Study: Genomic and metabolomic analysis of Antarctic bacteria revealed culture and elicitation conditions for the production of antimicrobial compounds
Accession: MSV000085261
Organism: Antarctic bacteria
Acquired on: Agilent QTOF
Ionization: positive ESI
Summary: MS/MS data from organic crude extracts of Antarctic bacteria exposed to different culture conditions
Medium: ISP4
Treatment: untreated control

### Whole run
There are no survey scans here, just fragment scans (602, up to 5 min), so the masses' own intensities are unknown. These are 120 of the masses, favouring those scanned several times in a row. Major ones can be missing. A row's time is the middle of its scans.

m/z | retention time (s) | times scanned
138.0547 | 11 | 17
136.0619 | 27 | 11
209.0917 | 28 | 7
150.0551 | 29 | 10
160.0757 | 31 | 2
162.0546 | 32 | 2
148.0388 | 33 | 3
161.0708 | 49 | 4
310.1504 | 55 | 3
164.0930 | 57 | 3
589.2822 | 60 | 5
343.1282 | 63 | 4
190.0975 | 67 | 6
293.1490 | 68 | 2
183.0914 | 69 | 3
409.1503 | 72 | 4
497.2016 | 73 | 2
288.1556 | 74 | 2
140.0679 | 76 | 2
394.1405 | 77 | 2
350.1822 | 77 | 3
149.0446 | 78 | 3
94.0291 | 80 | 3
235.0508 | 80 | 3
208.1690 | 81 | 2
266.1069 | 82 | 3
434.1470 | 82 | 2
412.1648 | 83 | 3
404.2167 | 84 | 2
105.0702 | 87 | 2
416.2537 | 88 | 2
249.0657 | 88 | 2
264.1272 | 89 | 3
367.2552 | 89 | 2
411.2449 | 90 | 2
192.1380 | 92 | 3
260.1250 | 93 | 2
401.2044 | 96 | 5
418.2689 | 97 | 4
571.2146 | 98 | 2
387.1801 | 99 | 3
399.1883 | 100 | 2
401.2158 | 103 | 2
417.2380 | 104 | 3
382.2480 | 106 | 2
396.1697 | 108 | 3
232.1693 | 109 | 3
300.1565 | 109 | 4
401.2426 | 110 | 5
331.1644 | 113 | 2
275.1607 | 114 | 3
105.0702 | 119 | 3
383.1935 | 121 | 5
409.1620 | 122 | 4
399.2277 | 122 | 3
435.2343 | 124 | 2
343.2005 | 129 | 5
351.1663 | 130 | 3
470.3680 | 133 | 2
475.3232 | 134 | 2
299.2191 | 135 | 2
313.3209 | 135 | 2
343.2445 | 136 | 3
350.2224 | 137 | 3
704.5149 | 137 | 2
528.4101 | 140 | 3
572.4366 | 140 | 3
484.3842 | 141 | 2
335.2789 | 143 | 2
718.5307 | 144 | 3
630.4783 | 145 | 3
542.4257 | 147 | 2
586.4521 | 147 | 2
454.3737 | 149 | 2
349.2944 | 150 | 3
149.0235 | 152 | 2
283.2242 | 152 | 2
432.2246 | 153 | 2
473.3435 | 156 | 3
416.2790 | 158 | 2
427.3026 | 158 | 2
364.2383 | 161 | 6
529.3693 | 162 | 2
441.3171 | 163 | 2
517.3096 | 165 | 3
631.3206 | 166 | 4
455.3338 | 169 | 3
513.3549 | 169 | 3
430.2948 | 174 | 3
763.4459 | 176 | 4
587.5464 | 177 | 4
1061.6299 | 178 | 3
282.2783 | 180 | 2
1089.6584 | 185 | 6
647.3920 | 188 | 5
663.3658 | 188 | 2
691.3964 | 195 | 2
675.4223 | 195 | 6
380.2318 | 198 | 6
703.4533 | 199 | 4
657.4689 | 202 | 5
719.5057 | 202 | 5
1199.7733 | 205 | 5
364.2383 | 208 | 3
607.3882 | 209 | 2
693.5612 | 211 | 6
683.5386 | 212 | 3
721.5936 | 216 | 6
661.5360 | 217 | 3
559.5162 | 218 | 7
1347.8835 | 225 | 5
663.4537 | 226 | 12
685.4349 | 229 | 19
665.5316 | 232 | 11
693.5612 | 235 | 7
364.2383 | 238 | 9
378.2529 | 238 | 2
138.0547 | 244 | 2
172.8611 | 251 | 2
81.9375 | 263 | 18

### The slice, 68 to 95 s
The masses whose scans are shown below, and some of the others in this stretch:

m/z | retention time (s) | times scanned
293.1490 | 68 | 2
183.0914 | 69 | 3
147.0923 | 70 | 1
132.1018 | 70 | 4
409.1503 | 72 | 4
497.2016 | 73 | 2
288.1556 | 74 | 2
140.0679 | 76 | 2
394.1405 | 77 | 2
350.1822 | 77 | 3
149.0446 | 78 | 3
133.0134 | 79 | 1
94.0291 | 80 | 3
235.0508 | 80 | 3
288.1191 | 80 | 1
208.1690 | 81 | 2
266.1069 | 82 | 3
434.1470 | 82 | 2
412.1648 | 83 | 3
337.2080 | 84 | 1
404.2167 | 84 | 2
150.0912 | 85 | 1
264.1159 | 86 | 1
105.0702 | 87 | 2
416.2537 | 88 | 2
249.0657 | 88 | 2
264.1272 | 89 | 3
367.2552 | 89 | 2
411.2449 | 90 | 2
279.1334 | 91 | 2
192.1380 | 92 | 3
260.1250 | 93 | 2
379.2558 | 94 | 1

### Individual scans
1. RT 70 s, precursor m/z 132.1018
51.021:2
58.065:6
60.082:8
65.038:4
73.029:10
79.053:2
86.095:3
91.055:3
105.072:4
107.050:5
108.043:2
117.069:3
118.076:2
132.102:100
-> Ion C6H14NO2+, likely [M+H]+ of C6H13NO2; structure open.
Peak assignments: m/z 132.102 C6H14NO2+ precursor | m/z 86.095 C5H12N+ loss of CH2O2 | m/z 79.053 C6H7+ loss of 2 H2O + NH3 | m/z 73.029 C3H5O2+ loss of C3H9N | m/z 65.038 C5H5+ | m/z 60.082 C3H10N+ loss of C3H4O2 | m/z 58.065 C3H8N+ loss of C3H6O2 | m/z 51.021 C4H3+

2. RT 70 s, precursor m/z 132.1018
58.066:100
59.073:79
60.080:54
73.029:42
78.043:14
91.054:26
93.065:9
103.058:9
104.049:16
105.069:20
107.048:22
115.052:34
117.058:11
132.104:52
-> Ranked ion formulas (unconfirmed): C6H14NO2+ 0.33. Losses from the precursor: C3H9N to 73.029. By mass alone: 73.029 C3H5O2+, 60.080 C3H10N+, 58.066 C3H8N+.

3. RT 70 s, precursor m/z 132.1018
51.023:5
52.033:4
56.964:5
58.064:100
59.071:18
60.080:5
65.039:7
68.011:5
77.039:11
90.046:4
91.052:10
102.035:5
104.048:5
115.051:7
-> Ion C6H14NO2+, likely [M+H]+ of C6H13NO2; structure open. This scan alone may not settle the call.
Peak assignments: m/z 65.039 C5H5+ | m/z 60.080 C3H10N+ loss of C3H4O2 | m/z 58.064 C3H8N+ loss of C3H6O2 | m/z 51.023 C4H3+

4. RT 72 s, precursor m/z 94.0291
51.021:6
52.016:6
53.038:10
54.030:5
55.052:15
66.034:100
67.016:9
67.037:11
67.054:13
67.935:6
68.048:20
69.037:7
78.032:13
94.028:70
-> Best ion formula, uncertain: C5H4NO+. May be an in-source fragment.
Peak assignments: m/z 94.028 C5H4NO+ precursor | m/z 67.016 C4H3O+ loss of HCN | m/z 66.034 C4H4N+ loss of CO | m/z 51.021 C4H3+ loss of HNCO

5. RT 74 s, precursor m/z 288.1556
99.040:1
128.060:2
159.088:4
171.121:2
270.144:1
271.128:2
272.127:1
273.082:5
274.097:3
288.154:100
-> Losses from the precursor: NH3 to 271.128, H2O to 270.144.

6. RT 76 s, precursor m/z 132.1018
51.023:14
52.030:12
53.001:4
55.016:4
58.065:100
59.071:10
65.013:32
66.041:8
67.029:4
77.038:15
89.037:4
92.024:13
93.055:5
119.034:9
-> Composition C6H14NO2+; not identified further. This scan alone may not settle the call.
Peak assignments: m/z 58.065 C3H8N+ loss of C3H6O2 | m/z 53.001 C3HO+ | m/z 51.023 C4H3+
Chance of each structure: Alanine betaine, CC(C(=O)[O-])[N+](C)(C)C as [M+H]+ 0.30 | (2-methoxy-2-oxoethyl)-trimethylazanium, COC(=O)C[N+](C)(C)C as [M]+ 0.06 | Beta-alanine betaine, C[N+](C)(C)CCC(=O)[O-] as [M+H]+ 0.04 | (3-hydroxy-2-oxopropyl)-trimethylazanium, C[N+](C)(C)CC(=O)CO as [M]+ 0.03 | something else 0.57

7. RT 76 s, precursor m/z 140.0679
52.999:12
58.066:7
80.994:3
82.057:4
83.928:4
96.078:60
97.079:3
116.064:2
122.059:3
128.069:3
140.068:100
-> Ion C5H11NNaO2+, likely [M+Na]+ of C5H11NO2; structure open.
Peak assignments: m/z 140.068 C5H11NNaO2+ precursor | m/z 122.059 C5H9NNaO+ loss of H2O | m/z 96.078 C4H11NNa+ loss of CO2 | m/z 80.994 C2H2NaO2+ loss of C3H9N | m/z 58.066 C3H8N+ loss of C2H3NaO2 | m/z 52.999 CH2NaO+ loss of C4H9NO

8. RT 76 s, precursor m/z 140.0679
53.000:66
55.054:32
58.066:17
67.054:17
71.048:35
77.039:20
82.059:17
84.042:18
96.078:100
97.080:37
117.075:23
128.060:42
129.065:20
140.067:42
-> Ion C5H11NNaO2+, likely [M+Na]+ of C5H11NO2; structure open. This scan alone may not settle the call.
Peak assignments: m/z 140.067 C5H11NNaO2+ precursor | m/z 96.078 C4H11NNa+ loss of CO2 | m/z 84.042 C2H7NNaO+ loss of C3H4O | m/z 71.048 C4H7O+ loss of CH4NNaO | m/z 67.054 C5H7+ | m/z 58.066 C3H8N+ loss of C2H3NaO2 | m/z 55.054 C4H7+ loss of CH4NNaO2 | m/z 53.000 CH2NaO+ loss of C4H9NO

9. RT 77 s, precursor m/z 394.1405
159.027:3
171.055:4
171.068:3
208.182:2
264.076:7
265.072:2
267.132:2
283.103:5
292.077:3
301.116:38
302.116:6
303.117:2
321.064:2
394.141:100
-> Ranked ion formulas (unconfirmed): C18H24N3O5S+ 0.19.

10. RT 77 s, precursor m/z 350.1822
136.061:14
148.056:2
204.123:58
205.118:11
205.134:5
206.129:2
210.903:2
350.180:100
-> Ion C16H24N5O4+, likely [M+H]+ of C16H23N5O4; structure open.
Peak assignments: m/z 350.180 C16H24N5O4+ precursor | m/z 205.134 C12H17N2O+ | m/z 205.118 C8H17N2O4+ | m/z 204.123 C10H14N5+

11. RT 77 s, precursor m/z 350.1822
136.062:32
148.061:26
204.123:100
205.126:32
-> Ion C16H24N5O4+, likely [M+H]+ of C16H23N5O4; structure open.

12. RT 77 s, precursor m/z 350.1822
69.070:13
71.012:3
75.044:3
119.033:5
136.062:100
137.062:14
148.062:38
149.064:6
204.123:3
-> Ion C16H24N5O4+, likely [M+H]+ of C16H23N5O4; structure open. Class: Purine nucleosides.
Peak assignments: m/z 148.062 C6H6N5+ | m/z 69.070 C5H9+

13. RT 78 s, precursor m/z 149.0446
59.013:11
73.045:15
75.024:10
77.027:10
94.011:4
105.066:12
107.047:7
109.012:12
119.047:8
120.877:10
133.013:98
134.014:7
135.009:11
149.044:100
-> Ranked ion formulas (unconfirmed): C6H5N4O+ 0.50. By mass alone: 59.013 C2H3O2+.

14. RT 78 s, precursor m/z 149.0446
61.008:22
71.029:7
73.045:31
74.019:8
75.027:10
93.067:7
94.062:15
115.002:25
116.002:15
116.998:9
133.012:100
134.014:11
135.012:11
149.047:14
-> No confident match or formula.

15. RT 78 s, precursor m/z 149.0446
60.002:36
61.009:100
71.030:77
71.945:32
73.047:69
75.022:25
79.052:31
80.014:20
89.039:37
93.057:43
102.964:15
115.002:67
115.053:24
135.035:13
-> By mass alone: 80.014 C4H2NO+.

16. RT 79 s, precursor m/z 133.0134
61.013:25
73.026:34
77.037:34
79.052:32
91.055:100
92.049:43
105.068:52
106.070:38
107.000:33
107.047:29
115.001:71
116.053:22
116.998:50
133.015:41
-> Best ion formula, uncertain: C4H5O5+. This scan alone may not settle the call. Much of the strong signal is not assigned to this ion.

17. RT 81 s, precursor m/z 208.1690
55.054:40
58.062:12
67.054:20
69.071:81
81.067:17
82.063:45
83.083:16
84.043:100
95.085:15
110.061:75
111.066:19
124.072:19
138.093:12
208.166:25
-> Ion C13H22NO+, likely [M+H]+ of C13H21NO; structure open.
Peak assignments: m/z 110.061 C6H8NO+ loss of C7H14 | m/z 95.085 C7H11+ | m/z 84.043 C4H6NO+ | m/z 82.063 C5H8N+ | m/z 69.071 C5H9+ | m/z 67.054 C5H7+ | m/z 55.054 C4H7+

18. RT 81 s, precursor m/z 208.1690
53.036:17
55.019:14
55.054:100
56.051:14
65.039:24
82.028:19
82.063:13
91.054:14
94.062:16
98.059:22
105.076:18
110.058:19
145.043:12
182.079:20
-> Ion C13H22NO+, likely [M+H]+ of C13H21NO; structure open.
Peak assignments: m/z 98.059 C5H8NO+ | m/z 91.054 C7H7+ | m/z 82.028 C4H4NO+ | m/z 65.039 C5H5+ | m/z 55.054 C4H7+ | m/z 55.019 C3H3O+

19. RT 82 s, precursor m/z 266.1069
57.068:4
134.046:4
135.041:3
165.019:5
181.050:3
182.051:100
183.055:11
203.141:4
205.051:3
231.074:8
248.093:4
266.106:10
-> Likely CSc1nc(NCC=C(C)CO)c2[nH]cnc2n1 (C11H15N5OS, [M+H]+). Class: Imidazopyrimidines.
Chance of each structure for C11H15N5OS [M+H]+: CSc1nc(NCC=C(C)CO)c2[nH]cnc2n1 0.77 | something else 0.23

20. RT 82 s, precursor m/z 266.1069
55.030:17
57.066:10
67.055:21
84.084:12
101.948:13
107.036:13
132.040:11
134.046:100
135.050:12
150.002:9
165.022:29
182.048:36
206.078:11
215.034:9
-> Likely CSc1nc(NCC=C(C)CO)c2[nH]cnc2n1 (C11H15N5OS, [M+H]+). Class: Imidazopyrimidines. This scan alone may not settle the call.
Peak assignments: m/z 182.048 C6H8N5S+ (piece *Nc1nc(SC)nc2nc[nH]c12) | m/z 165.022 C6H5N4S+ (piece *c1nc(SC)nc2nc[nH]c12) | m/z 134.046 C5H4N5+ | m/z 107.036 C4H3N4+ | m/z 67.055 C5H7+ | m/z 55.030 C2H3N2+
Chance of each structure for C11H15N5OS [M+H]+: CSc1nc(NCC=C(C)CO)c2[nH]cnc2n1 0.75 | something else 0.25

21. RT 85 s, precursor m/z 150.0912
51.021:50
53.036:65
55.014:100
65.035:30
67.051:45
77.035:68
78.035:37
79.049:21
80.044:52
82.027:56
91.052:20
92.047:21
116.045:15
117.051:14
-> Best ion formula, uncertain: C9H12NO+. Much of the strong signal is not assigned to this ion.

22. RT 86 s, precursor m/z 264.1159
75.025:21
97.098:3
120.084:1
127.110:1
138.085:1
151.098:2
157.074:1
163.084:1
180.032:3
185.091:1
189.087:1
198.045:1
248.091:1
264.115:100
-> Ranked ion formulas (unconfirmed): C13H18N3OS+ 0.22.

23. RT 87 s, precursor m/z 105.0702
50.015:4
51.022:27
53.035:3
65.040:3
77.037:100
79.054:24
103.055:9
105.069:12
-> Composition C8H9+; not identified further.
Peak assignments: m/z 105.069 C8H9+ precursor | m/z 79.054 C6H7+ loss of C2H2 | m/z 77.037 C6H5+ loss of C2H4 | m/z 51.022 C4H3+ loss of C4H6

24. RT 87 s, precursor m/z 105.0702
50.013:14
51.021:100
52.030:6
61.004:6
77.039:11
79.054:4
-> Composition C8H9+; not identified further. This scan alone may not settle the call. Much of the strong signal is not assigned to this ion.

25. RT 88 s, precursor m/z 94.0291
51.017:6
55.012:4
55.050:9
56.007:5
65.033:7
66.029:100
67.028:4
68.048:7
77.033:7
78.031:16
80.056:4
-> Best ion formula, uncertain: C5H4NO+. This scan alone may not settle the call. Much of the strong signal is not assigned to this ion.

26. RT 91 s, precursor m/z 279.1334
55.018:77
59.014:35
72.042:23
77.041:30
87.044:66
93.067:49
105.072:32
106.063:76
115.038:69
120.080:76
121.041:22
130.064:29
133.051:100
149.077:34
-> Ranked ion formulas (unconfirmed): C14H19N2O4+ 0.53. If right, neutral C14H18N2O4, [M+H]+. Assuming C14H19N2O4+: assigned ions: 130.064 C9H8N+, 120.080 C8H10N+, 115.038 C5H7O3+, 93.067 C2H9N2O2+, 87.044 C4H7O2+, 59.014 C2H3O2+, 55.018 C3H3O+.

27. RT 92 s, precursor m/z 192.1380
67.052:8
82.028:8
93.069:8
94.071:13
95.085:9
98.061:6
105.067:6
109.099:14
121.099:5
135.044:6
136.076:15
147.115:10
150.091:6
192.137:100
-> Best ion formula, uncertain: C12H18NO+.

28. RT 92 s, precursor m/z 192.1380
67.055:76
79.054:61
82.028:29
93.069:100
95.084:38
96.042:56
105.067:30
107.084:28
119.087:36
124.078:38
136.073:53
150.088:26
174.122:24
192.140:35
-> Ion C12H18NO+, likely [M+H]+ of C12H17NO; structure open.
Peak assignments: m/z 107.084 C8H11+ loss of C4H7NO | m/z 95.084 C7H11+ loss of C5H7NO | m/z 93.069 C7H9+ loss of C5H9NO | m/z 82.028 C4H4NO+ | m/z 79.054 C6H7+ | m/z 67.055 C5H7+

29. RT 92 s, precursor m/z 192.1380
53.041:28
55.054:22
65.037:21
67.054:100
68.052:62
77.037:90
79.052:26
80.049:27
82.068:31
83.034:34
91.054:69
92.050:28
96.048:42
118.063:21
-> Ion C12H18NO+, likely [M+H]+ of C12H17NO; structure open.
Peak assignments: m/z 118.063 C8H8N+ loss of C4H10O | m/z 92.050 C6H6N+ | m/z 91.054 C7H7+ | m/z 80.049 C5H6N+ | m/z 77.037 C6H5+ | m/z 67.054 C5H7+ | m/z 65.037 C5H5+ | m/z 55.054 C4H7+

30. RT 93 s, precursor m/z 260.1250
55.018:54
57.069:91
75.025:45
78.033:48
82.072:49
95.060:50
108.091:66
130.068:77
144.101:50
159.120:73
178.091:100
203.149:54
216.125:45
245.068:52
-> By mass alone: 95.060 C5H7N2+, 57.069 C4H9+, 55.018 C3H3O+.

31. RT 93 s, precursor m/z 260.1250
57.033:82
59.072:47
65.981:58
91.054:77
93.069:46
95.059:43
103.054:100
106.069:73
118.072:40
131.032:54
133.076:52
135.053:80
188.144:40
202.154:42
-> Best ion formula, uncertain: C13H19NNaO3+. Another ion of the same compound would help confirm this.

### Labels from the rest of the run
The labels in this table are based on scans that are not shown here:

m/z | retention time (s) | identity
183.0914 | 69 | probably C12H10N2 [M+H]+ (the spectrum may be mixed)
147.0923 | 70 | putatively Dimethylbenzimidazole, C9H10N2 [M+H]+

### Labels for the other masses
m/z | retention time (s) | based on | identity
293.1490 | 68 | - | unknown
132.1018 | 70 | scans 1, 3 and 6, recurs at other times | probably C6H13NO2 [M+H]+ (perhaps background, or a peak's tail)
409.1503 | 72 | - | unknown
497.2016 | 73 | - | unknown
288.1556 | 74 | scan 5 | unknown
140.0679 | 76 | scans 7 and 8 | probably C5H11NO2 [M+Na]+
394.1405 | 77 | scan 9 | unknown
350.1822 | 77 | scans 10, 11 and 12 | probably C16H23N5O4 [M+H]+
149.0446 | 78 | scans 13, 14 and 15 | unknown
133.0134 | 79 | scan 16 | tentatively C4H5O5+ (the spectrum may be mixed)
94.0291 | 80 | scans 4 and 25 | tentatively C5H4NO+
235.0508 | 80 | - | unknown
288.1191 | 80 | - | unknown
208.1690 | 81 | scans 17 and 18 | probably C13H21NO [M+H]+
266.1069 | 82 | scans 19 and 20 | likely CSc1nc(NCC=C(C)CO)c2[nH]cnc2n1, C11H15N5OS [M+H]+
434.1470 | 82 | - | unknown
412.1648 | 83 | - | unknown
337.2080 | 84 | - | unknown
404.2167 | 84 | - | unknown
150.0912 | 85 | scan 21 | tentatively C9H12NO+ (the spectrum may be mixed)
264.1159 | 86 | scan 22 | unknown
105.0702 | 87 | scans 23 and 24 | C8H9+
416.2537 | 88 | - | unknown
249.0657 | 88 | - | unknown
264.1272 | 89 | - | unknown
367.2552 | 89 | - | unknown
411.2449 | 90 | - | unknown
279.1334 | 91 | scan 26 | unknown
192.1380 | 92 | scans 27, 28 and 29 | probably C12H17NO [M+H]+
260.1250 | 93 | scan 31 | tentatively C13H19NNaO3+
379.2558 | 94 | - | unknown